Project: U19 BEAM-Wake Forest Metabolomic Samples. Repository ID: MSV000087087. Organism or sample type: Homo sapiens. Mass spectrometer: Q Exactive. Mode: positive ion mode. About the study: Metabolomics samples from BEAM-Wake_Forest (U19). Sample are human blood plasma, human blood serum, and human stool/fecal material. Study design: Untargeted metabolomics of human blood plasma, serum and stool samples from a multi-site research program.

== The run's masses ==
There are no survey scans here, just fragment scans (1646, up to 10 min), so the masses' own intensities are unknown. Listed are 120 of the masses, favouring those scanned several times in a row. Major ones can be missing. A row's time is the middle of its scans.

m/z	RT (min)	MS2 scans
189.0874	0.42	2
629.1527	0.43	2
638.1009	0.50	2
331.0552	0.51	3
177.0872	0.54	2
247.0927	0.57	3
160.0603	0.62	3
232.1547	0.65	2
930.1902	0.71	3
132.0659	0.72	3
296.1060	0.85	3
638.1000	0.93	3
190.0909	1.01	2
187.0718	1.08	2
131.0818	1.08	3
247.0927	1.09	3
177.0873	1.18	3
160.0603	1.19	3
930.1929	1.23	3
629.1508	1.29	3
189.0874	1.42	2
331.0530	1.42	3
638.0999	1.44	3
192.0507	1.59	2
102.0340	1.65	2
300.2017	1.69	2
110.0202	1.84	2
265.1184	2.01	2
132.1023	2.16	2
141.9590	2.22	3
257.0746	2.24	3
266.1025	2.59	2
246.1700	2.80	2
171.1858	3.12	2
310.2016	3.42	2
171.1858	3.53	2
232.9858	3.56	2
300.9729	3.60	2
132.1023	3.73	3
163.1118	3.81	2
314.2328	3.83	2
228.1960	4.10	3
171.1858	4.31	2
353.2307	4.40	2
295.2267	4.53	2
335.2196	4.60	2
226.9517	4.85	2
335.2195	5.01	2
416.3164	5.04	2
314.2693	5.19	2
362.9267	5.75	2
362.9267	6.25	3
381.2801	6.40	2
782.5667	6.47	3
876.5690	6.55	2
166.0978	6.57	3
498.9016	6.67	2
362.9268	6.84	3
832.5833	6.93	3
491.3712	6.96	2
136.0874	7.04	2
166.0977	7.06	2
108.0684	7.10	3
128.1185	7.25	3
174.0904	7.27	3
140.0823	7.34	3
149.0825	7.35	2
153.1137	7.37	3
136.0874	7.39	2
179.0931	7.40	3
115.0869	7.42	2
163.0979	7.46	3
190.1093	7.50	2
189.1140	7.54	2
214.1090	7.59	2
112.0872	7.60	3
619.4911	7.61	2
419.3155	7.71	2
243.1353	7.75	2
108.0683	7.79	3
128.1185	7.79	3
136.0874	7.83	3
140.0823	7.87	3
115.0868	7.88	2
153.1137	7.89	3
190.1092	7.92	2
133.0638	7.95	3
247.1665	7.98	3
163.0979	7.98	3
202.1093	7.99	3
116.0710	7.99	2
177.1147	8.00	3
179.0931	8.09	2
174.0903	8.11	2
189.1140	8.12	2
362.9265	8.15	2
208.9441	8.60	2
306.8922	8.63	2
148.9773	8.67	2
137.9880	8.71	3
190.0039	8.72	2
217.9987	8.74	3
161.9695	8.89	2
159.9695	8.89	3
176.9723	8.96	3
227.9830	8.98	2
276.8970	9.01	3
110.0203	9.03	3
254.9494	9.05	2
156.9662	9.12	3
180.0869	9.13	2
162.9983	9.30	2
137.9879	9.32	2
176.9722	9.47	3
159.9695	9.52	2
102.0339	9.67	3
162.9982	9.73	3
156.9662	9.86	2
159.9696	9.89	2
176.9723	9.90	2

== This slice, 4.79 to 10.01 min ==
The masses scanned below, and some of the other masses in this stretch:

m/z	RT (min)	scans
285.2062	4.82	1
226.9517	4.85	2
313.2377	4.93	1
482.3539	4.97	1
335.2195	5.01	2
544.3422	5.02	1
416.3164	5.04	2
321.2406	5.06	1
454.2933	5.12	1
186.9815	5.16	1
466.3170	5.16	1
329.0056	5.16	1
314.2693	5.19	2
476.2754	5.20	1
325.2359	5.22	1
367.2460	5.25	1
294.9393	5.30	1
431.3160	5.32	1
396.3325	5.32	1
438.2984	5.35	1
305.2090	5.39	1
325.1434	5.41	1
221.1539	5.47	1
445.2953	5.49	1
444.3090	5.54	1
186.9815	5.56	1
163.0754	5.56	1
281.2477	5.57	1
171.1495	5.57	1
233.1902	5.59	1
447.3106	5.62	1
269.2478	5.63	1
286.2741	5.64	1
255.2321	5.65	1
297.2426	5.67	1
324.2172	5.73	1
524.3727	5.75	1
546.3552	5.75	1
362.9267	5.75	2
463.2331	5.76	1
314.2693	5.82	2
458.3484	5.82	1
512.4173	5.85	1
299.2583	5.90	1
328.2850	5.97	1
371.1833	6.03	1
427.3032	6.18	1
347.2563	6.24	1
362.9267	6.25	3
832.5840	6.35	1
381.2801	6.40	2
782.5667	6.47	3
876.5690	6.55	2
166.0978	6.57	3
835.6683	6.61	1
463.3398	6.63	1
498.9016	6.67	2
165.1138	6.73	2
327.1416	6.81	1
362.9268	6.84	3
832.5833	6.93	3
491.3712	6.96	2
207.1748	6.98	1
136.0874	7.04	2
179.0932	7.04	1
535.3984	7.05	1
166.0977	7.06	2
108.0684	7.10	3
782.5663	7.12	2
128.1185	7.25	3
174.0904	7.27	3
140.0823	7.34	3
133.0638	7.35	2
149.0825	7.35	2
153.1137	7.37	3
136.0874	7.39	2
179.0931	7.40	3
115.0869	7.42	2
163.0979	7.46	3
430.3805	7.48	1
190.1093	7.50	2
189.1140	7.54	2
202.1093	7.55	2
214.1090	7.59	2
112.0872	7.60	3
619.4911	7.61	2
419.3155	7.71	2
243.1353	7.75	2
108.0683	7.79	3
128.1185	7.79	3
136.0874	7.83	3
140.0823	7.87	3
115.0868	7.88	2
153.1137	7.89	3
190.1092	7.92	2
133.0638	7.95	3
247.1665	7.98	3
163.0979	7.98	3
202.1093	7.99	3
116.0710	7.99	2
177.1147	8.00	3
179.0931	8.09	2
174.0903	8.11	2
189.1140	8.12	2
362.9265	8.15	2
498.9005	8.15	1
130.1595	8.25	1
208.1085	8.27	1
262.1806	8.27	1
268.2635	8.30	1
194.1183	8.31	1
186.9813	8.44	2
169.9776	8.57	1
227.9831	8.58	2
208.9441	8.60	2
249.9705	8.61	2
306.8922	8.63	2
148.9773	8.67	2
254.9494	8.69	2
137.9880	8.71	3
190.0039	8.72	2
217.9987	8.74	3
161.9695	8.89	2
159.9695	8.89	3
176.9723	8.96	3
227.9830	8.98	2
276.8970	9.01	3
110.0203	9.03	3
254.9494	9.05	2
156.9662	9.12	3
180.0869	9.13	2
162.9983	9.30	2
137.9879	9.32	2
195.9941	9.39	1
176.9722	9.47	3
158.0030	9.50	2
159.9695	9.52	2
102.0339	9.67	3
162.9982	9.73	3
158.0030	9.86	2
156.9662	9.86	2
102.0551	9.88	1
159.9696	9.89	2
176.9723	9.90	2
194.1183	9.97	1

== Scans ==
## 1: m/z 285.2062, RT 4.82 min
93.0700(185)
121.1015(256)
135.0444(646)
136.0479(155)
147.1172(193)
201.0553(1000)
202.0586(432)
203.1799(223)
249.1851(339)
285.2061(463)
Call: Mass differences fit 2 H2O to 249.1851. Ion formula C16H29O4+; adduct and structure open. This ion alone may not settle the call.

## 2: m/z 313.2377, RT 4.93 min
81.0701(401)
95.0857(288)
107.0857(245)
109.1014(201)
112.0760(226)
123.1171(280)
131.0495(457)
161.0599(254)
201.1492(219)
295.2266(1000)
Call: Mass differences fit H2O to 295.2266. By mass alone: 123.1171 C9H15+, 112.0760 C6H10NO+, 107.0857 C8H11+, 95.0857 C7H11+, 81.0701 C6H9+. No formula scored well. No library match.

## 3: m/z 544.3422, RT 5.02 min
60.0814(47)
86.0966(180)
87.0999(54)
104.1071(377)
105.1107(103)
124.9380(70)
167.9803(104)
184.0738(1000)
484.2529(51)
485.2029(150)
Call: A weak lead: LPC 20:4, C28H50NO7P, [M+H]+. A better scan would help confirm this.

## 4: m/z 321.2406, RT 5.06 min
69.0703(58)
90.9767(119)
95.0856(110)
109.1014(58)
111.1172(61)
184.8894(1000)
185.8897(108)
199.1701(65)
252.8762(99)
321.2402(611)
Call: Ion formula C18H34NaO3+; adduct and structure open. This ion alone may not settle the call. Some main peaks are unassigned, so the spectrum may be mixed.

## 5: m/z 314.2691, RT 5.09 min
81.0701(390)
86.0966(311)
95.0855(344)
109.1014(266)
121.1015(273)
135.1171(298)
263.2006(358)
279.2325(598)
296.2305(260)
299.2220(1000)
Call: Mass differences fit H2O + NH3 to 279.2325. Fragments: 279.2325 C18H31O2+, 81.0701 C6H9+. Ion formula C18H36NO3+; adduct and structure open.

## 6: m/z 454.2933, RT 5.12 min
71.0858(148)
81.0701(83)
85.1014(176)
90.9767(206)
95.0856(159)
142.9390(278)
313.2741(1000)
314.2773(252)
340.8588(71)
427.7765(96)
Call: Fragments are those of a lysophosphatidylethanolamine. Mass fits LPE 16:0, C21H44NO7P, as [M+H]+.

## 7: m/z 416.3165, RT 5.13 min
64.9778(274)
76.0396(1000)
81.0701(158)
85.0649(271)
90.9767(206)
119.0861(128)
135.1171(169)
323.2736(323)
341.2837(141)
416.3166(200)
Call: Mass differences fit C2H5NO2 to 341.2837. Fragments: 323.2736 C24H35+, 135.1171 C10H15+, 85.0649 C5H9O+, 76.0396 C2H6NO2+. [M+H-H2O]+ of C26H43NO4; probably Glycolithocholic acid, CC(CCC(=O)NCC(=O)O)C1CCC2C3CCC4CC(O)CCC4(C)C3CCC12C or a near isomer. Likely class: Steroids and steroid derivatives.
Chance of each structure: Glycolithocholic acid, CC(CCC(=O)NCC(=O)O)C1CCC2C3CCC4CC(O)CCC4(C)C3CCC12C as [M+H-H2O]+ (0.40) | CC(CCC(=O)NCC(=O)O)C1CCC2C3CCC4CC=CCC4(C)C3CCC12C as [M+H]+ (in silico) (0.03) | none of these (0.57)

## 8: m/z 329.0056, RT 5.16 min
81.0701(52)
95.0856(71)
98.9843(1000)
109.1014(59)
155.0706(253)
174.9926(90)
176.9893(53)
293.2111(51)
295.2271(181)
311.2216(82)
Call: By mass alone: 109.1014 C8H13+, 95.0856 C7H11+, 81.0701 C6H9+. No formula scored well. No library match.

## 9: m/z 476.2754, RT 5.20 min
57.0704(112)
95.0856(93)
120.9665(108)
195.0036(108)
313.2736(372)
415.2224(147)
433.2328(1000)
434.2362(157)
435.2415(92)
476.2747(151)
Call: Appears at about the same time as scan 6, and together they fit one molecule, C21H44NO7P, as [M+H]+ there and [M+Na]+ here. Assigned product ions: 433.2328 C19H39NaO7P+, 313.2736 C19H37O3+. A weak lead: LPE 16:0, C21H44NO7P, [M+Na]+.

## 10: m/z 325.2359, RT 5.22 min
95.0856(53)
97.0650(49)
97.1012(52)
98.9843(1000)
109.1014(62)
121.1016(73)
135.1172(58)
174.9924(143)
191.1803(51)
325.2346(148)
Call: By mass alone: 135.1172 C10H15+, 121.1016 C9H13+, 109.1014 C8H13+, 97.1012 C7H13+, 95.0856 C7H11+. No formula scored well. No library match.

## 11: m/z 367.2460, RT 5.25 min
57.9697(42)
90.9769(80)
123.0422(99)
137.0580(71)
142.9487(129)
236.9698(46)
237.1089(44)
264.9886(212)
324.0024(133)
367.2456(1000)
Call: Tentative composition C19H36NaO5+. This ion alone may not settle the call.

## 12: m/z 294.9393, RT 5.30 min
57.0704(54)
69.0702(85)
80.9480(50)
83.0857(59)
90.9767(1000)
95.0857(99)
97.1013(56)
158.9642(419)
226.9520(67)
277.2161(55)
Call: Reads as salt cluster ion.

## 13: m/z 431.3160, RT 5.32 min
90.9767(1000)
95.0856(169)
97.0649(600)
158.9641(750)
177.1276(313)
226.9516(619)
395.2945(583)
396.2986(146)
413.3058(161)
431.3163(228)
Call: Mass differences fit H2O to 413.3058, 2 H2O to 395.2945. Assigned product ions: 395.2945 C27H39O2+, 97.0649 C6H9O+. Ion formula C27H43O4+; adduct and structure open. Likely class: Steroids and steroid derivatives.

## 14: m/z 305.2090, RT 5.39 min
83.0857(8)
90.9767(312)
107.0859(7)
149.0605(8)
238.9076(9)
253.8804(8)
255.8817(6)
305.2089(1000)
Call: Ion formula C17H30NaO3+; adduct and structure open. This ion alone may not settle the call.

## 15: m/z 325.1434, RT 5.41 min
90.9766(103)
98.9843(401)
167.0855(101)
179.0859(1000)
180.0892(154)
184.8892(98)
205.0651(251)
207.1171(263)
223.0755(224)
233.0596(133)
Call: Mass differences fit C6H10O4 to 179.0859. Fragment formulas: 207.1171 C16H15+, 205.0651 C15H9O+, 179.0859 C14H11+. Ion C20H21O4+, likely [M+H]+ of C20H20O4; structure open.

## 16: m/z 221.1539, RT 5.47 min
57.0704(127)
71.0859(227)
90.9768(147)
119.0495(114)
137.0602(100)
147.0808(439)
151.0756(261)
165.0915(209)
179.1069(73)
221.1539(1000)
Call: Assigned product ions: 165.0915 C10H13O2+, 151.0756 C9H11O2+, 147.0808 C10H11O+, 119.0495 C8H7O+, 71.0859 C5H11+, 57.0704 C4H9+. Ion C14H21O2+, likely [M+H]+ of C14H20O2; structure open. Likely class: Organooxygen compounds.
Chance of each structure for C14H20O2 [M+H]+: 1-(4-ethoxyphenyl)-3-methylpentan-1-one, CCOc1ccc(C(=O)CC(C)CC)cc1 (0.30) | none of these (0.70)

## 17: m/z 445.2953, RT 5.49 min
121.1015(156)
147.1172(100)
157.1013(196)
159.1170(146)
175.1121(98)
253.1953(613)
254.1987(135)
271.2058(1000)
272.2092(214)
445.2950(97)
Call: Fragments: 271.2058 C19H27O+, 253.1953 C19H25+, 157.1013 C12H13+. Ion C27H41O5+, likely [M+H]+ of C27H40O5; structure open. Likely class: Steroids and steroid derivatives.

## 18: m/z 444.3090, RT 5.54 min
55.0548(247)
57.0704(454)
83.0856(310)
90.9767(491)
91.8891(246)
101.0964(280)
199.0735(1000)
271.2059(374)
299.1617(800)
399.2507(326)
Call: Mass differences fit C2H7N to 399.2507. Fragment formulas: 399.2507 C18H40O7P+, 299.1617 C12H28O6P+, 199.0735 C6H16O5P+, 101.0964 C6H13O+, 83.0856 C6H11+, 57.0704 C4H9+. Ion C20H47NO7P+, likely [M+NH4]+ of C20H43O7P; structure open.

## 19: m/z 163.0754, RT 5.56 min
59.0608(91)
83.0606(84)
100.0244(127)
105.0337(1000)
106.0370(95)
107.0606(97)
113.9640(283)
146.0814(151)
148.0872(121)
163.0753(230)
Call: Ion formula C10H11O2+; adduct and structure open. May be an in-source fragment.

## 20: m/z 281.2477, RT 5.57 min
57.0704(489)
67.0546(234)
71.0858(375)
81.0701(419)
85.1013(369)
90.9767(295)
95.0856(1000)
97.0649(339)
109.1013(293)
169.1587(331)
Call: Assigned ions: 95.0856 C7H11+, 81.0701 C6H9+, 57.0704 C4H9+. Ion formula C18H33O2+; adduct and structure open.

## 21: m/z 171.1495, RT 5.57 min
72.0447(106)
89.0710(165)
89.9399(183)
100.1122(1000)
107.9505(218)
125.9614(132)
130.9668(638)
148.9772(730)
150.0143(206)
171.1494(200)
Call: Fragments: 100.1122 C6H14N+, 89.0710 C3H9N2O+, 72.0447 C3H6NO+. Ion C9H19N2O+, likely [M+H]+ of C9H18N2O; structure open. Some main peaks are unassigned, so the spectrum may be mixed.

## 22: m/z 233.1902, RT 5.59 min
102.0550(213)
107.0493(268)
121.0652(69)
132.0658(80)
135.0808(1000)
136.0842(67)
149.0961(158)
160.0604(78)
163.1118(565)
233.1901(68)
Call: Peaks explained: 163.1118 C11H15O+, 135.0808 C9H11O+, 107.0493 C7H7O+. Ion formula C16H25O+; adduct and structure open.

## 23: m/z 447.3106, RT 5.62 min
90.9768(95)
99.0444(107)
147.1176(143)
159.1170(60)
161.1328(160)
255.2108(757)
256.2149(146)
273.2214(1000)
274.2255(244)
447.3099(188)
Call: Fragments: 273.2214 C19H29O+, 255.2108 C19H27+, 161.1328 C12H17+, 147.1176 C11H15+. Ion C27H43O5+, likely [M+H]+ of C27H42O5; structure open. Likely class: Steroids and steroid derivatives.

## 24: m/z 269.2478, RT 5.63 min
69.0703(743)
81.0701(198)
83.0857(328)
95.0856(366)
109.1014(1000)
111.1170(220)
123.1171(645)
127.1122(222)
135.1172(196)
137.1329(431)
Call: Peaks explained: 123.1171 C9H15+, 109.1014 C8H13+, 69.0703 C5H9+. Ion formula C17H33O2+; adduct and structure open.

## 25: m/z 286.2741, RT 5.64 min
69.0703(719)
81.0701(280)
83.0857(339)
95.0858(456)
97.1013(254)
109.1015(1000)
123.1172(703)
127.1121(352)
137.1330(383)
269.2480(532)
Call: Peaks explained: 109.1015 C8H13+, 69.0703 C5H9+. Ion C17H36NO2+, likely [M+NH4]+ of C17H32O2; structure open.

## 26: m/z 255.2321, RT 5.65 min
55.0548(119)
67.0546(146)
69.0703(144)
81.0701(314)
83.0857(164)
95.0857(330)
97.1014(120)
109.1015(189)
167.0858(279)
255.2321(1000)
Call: Assigned ions: 109.1015 C8H13+, 95.0857 C7H11+, 83.0857 C6H11+, 81.0701 C6H9+, 69.0703 C5H9+, 67.0546 C5H7+. Ion formula C16H31O2+; adduct and structure open.

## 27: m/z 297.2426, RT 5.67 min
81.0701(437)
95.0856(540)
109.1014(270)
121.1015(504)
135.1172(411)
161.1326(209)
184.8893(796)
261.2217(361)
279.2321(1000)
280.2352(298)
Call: Fragment formulas: 279.2321 C18H31O2+, 121.1015 C9H13+, 95.0856 C7H11+, 81.0701 C6H9+. Ion formula C18H33O3+; adduct and structure open.

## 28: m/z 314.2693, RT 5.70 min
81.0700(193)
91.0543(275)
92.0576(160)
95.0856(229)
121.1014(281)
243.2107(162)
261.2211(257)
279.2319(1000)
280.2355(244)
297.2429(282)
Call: Fragment formulas: 297.2429 C18H33O3+, 279.2319 C18H31O2+, 121.1014 C9H13+. Ion formula C18H36NO3+; adduct and structure open.

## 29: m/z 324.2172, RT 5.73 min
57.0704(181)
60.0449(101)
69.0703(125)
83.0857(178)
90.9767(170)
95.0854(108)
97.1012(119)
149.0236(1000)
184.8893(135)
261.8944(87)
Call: Peaks explained: 149.0236 C8H5O3+, 83.0857 C6H11+, 57.0704 C4H9+. Ion formula C18H30NO4+; adduct and structure open.

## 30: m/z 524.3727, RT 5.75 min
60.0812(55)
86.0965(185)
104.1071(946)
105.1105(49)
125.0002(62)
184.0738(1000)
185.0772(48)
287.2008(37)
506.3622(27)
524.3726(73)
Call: Peaks explained: 184.0738 C5H15NO4P+, 104.1071 C5H14NO+. LPC 18:0, C26H54NO7P, [M+H]+; lysophosphatidylcholine by its class-specific fragments.

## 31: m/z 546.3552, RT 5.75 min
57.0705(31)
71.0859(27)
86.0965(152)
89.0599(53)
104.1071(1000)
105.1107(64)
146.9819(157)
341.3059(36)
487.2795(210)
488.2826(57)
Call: Comes out with scan 30, and together they fit one molecule, C26H54NO7P, as [M+H]+ there and [M+Na]+ here. The precursor loses C3H9N (trimethylamine) to 487.2795. Diagnostic: 104.1071 choline. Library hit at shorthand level: LPC 18:0 | C26H54NO7P | [M+Na]+. The spectrum gives chain length, not branching or attachment site. Belongs to lysophosphatidylcholine.

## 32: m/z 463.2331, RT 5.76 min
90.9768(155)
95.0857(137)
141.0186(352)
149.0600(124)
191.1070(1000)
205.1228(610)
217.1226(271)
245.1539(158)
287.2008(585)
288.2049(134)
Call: Fragment formulas: 287.2008 C19H27O2+, 205.1228 C13H17O2+, 191.1070 C12H15O2+. Ion formula C25H35O8+; adduct and structure open.

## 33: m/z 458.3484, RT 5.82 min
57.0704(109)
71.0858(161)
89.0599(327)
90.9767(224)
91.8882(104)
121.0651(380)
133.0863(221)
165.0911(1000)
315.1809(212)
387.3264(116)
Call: Fragments: 315.1809 C16H27O6+, 165.0911 C10H13O2+, 121.0651 C8H9O+. Ion C25H48NO6+, likely [M+NH4]+ of C25H44O6; structure open.
Chance of each structure for C25H44O6 [M+NH4]+: CCCCCCC(C)(C)c1ccc(OCCOCCOCCOCCOCCO)cc1 (0.27) | CCCCCCCCCc1ccc(OCCOCCOCCOCCOCCO)cc1 (0.25) | none of these (0.48)

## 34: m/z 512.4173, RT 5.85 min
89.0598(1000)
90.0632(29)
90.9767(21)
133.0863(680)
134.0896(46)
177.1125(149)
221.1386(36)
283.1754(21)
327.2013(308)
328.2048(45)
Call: Assigned ions: 133.0863 C6H13O3+, 89.0598 C4H9O2+. Ion C26H58NO8+, likely [M+NH4]+ of C26H54O8; structure open. Likely class: Organooxygen compounds.

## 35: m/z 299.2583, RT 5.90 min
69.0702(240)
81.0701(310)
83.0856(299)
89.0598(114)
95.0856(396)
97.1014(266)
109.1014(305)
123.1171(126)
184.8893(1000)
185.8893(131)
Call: Fragments: 109.1014 C8H13+, 95.0856 C7H11+, 83.0856 C6H11+, 81.0701 C6H9+. Ion formula C18H35O3+; adduct and structure open.

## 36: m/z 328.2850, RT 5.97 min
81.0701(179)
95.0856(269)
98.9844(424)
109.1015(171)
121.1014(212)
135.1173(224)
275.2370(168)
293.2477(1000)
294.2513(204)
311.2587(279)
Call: Fragments: 311.2587 C19H35O3+, 293.2477 C19H33O2+, 135.1173 C10H15+, 121.1014 C9H13+, 95.0856 C7H11+, 81.0701 C6H9+. Ion C19H38NO3+, likely [M+NH4]+ of C19H34O3; structure open.

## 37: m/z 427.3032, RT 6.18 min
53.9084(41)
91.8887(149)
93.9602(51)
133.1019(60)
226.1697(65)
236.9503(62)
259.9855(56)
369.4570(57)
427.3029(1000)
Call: Ion formula C22H44NaO6+; adduct and structure open. This ion alone may not settle the call.

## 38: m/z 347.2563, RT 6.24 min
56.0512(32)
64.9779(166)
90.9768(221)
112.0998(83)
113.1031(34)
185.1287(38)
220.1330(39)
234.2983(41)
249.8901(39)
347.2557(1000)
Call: Tentative composition C20H36NaO3+. This ion alone may not settle the call.

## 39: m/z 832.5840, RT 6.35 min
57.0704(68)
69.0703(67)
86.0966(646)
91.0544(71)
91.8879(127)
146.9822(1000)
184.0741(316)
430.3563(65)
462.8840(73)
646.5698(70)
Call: Ion formula C48H83NO8P+; adduct and structure open. A better scan would help confirm this. Some main peaks are unassigned, so the spectrum may be mixed.

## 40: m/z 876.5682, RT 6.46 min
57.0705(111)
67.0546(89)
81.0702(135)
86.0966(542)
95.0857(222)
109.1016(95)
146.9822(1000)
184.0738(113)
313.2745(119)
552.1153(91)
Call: By mass alone: 109.1016 C8H13+, 95.0857 C7H11+, 86.0966 C5H12N+, 81.0702 C6H9+, 57.0705 C4H9+. No formula scored well. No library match.

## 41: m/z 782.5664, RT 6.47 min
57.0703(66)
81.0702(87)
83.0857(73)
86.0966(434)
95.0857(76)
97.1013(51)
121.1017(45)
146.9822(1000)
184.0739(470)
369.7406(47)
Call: Ion C42H82NNaO8P+, likely [M+Na]+ of C42H82NO8P; structure open. Likely class: Glycerophospholipids.

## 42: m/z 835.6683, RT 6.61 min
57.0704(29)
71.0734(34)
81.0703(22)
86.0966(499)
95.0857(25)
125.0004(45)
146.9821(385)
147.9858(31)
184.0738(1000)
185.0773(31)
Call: Tentative composition C47H93N2NaO6P+.

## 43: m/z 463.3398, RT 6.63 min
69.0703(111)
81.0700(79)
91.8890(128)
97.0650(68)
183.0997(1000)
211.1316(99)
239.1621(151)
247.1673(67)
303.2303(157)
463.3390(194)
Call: By mass alone: 97.0650 C6H9O+, 81.0700 C6H9+, 69.0703 C5H9+. No formula scored well. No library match.

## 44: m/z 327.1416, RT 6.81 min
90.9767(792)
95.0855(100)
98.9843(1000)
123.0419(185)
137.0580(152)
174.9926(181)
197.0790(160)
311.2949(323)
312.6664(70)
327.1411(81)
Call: Tentative composition C14H24NaO7+. The call may need more than this one scan.

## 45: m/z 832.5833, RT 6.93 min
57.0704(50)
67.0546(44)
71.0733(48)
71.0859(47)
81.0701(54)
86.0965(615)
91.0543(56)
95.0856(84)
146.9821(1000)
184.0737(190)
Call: Fragment formulas: 146.9821 C2H5NaO4P+, 86.0965 C5H12N+. Ion C46H84NNaO8P+, likely [M+Na]+ of C46H84NO8P; structure open. Likely class: Glycerophospholipids.

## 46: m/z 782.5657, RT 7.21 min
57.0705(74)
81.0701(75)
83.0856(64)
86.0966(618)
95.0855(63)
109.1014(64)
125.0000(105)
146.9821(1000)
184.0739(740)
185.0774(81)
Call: Peaks explained: 146.9821 C2H5NaO4P+, 86.0966 C5H12N+. Ion C42H82NNaO8P+, likely [M+Na]+ of C42H82NO8P; structure open. Likely class: Glycerophospholipids.

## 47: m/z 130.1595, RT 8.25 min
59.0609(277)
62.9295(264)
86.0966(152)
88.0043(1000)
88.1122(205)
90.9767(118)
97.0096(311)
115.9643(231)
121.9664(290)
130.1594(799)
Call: Mass differences fit C3H6 to 88.1122. Fragments: 88.1122 C5H14N+, 86.0966 C5H12N+. Ion formula C8H20N+; adduct and structure open. Some main peaks are unassigned, so the spectrum may be mixed.

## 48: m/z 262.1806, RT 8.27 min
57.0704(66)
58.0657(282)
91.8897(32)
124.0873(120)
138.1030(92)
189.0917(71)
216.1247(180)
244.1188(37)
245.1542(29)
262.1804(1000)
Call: Mass differences fit NH3 to 245.1542. Ion formula C16H24NO2+; adduct and structure open. A better scan would help confirm this.

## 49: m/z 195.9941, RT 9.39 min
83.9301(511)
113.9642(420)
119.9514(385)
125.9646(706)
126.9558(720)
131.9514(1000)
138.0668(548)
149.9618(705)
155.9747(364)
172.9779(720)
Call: Reads as inorganic or metal-containing ion.

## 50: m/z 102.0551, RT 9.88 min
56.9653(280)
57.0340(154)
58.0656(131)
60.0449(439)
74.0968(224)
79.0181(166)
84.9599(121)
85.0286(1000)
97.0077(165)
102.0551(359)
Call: Mass differences fit NH3 to 85.0286, C2H2O to 60.0449, CO2 to 58.0656, CH3NO to 57.0340. Fragments: 85.0286 C4H5O2+, 60.0449 C2H6NO+, 57.0340 C3H5O+. Ion C4H8NO2+, likely [M+H]+ of C4H7NO2; structure open.

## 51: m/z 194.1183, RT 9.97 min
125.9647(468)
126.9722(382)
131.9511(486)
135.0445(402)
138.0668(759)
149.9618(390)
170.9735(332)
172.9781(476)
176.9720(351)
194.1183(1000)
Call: Mass differences fit C3H9N to 135.0445. Tentative composition C11H16NO2+. The call may need more than this one scan. Some main peaks are unassigned, so the spectrum may be mixed.

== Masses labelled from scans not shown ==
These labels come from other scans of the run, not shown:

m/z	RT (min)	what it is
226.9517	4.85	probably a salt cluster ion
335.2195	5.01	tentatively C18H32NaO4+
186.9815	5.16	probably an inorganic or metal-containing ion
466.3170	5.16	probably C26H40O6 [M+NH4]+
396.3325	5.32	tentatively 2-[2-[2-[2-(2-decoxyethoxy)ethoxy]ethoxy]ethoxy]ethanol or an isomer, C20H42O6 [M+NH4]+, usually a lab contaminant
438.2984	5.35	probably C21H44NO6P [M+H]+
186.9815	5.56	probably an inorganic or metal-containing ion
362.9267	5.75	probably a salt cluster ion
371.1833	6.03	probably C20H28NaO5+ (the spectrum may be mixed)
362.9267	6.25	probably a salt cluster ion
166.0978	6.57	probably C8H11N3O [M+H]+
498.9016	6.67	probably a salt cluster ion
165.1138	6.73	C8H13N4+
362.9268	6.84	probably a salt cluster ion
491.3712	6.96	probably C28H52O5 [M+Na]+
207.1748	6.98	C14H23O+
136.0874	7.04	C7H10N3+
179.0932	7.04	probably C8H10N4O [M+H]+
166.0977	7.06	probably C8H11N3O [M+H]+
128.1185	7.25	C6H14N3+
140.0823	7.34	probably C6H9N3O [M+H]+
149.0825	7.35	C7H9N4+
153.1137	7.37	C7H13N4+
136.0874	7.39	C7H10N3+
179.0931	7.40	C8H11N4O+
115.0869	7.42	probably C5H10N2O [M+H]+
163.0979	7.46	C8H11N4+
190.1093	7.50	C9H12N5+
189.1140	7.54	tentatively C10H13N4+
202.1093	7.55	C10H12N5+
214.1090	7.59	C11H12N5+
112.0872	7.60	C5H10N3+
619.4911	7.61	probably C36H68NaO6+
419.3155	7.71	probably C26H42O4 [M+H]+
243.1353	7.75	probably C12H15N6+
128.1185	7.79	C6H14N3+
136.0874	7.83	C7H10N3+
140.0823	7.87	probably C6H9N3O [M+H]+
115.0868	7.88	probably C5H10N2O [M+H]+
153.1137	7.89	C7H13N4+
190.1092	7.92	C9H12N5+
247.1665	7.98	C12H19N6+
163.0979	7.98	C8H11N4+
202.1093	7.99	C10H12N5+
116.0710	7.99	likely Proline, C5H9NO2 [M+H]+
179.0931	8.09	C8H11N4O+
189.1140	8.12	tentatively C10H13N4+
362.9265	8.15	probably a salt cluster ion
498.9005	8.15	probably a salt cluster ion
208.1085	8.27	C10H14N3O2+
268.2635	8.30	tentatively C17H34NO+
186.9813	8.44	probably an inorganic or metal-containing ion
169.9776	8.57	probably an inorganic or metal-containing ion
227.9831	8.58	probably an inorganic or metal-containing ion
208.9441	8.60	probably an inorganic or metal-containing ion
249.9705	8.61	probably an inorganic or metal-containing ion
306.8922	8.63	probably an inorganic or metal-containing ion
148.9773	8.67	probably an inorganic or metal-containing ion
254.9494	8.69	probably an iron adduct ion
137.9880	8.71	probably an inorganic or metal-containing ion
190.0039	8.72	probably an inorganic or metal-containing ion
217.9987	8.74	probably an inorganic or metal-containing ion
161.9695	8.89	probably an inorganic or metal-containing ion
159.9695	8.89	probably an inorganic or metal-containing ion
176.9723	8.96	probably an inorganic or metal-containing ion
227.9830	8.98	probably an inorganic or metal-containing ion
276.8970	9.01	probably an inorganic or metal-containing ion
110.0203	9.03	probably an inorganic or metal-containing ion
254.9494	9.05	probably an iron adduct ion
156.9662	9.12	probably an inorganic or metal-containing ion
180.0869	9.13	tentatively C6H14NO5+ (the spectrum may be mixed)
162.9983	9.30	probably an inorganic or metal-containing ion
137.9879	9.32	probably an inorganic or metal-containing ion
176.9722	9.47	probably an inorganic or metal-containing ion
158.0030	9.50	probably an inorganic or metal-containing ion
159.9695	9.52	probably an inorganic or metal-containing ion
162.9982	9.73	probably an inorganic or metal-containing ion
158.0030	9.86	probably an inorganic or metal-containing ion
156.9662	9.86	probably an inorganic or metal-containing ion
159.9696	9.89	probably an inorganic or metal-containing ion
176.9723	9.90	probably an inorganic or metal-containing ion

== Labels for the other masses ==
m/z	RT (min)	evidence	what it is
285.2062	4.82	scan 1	probably C16H29O4+
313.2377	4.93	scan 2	unknown
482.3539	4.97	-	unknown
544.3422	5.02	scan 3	tentatively LPC 20:4, C28H50NO7P [M+H]+
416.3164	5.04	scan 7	likely Glycolithocholic acid or an isomer, C26H43NO4 [M+H-H2O]+
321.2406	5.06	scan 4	probably C18H34NaO3+ (the spectrum may be mixed)
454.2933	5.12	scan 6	LPE 16:0, C21H44NO7P [M+H]+
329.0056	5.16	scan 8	unknown
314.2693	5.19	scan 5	C18H36NO3+
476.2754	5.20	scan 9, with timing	probably [M+Na]+ of the molecule that gives 454.2933 (LPE 16:0)
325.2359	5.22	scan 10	unknown
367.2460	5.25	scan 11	tentatively C19H36NaO5+
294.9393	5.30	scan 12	probably a salt cluster ion
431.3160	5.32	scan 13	C27H43O4+
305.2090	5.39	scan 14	probably C17H30NaO3+
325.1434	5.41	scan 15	probably C20H20O4 [M+H]+
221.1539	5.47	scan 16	probably C14H20O2 [M+H]+
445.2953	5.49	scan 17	probably C27H40O5 [M+H]+
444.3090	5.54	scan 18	probably C20H43O7P [M+NH4]+
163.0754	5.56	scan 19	C10H11O2+
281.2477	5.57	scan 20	C18H33O2+
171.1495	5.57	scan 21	probably C9H18N2O [M+H]+ (the spectrum may be mixed)
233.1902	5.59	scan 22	C16H25O+
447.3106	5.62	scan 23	probably C27H42O5 [M+H]+
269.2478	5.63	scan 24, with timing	probably [M+H]+ of the molecule that gives 286.2741 (C17H32O2)
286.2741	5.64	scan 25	probably C17H32O2 [M+NH4]+
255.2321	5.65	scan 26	C16H31O2+
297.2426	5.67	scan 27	C18H33O3+
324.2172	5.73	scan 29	C18H30NO4+
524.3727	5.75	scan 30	LPC 18:0, C26H54NO7P [M+H]+
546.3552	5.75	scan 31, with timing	probably [M+Na]+ of the molecule that gives 524.3727 (LPC 18:0)
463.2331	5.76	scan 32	C25H35O8+
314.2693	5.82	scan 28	C18H36NO3+
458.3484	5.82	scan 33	probably C25H44O6 [M+NH4]+
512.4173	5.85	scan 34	probably C26H54O8 [M+NH4]+, in a PEG-type series, so probably a contaminant
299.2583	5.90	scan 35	C18H35O3+
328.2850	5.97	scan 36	probably C19H34O3 [M+NH4]+
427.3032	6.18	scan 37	probably C22H44NaO6+
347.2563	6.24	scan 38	tentatively C20H36NaO3+
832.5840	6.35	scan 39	probably C48H83NO8P+ (the spectrum may be mixed)
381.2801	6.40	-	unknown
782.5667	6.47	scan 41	probably C42H82NO8P [M+Na]+
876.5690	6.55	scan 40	unknown
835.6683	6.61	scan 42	tentatively C47H93N2NaO6P+
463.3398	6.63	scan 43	unknown
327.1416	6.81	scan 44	tentatively C14H24NaO7+
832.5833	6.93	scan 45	probably C46H84NO8P [M+Na]+
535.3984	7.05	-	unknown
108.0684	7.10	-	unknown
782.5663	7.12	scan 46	probably C42H82NO8P [M+Na]+
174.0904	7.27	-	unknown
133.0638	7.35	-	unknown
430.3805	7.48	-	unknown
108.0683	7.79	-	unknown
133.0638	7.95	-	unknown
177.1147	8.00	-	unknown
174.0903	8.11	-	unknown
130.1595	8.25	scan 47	probably C8H20N+ (the spectrum may be mixed)
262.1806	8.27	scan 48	probably C16H24NO2+
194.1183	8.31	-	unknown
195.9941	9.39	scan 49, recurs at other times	probably an inorganic or metal-containing ion (perhaps background, or a peak's tail)
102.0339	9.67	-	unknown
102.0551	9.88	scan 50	probably C4H7NO2 [M+H]+
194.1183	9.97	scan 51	tentatively C11H16NO2+ (the spectrum may be mixed)

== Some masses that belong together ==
- At 5.12 min, 2 masses probably come from one molecule, LPE 16:0 (C21H44NO7P): 454.2933 [M+H]+ and 476.2754 [M+Na]+.
- At 5.64 min, 2 masses probably come from one molecule, C17H32O2: 286.2741 [M+NH4]+ and 269.2478 [M+H]+.
- At 5.75 min, 2 masses probably come from one molecule, LPC 18:0 (C26H54NO7P): 524.3727 [M+H]+ and 546.3552 [M+Na]+.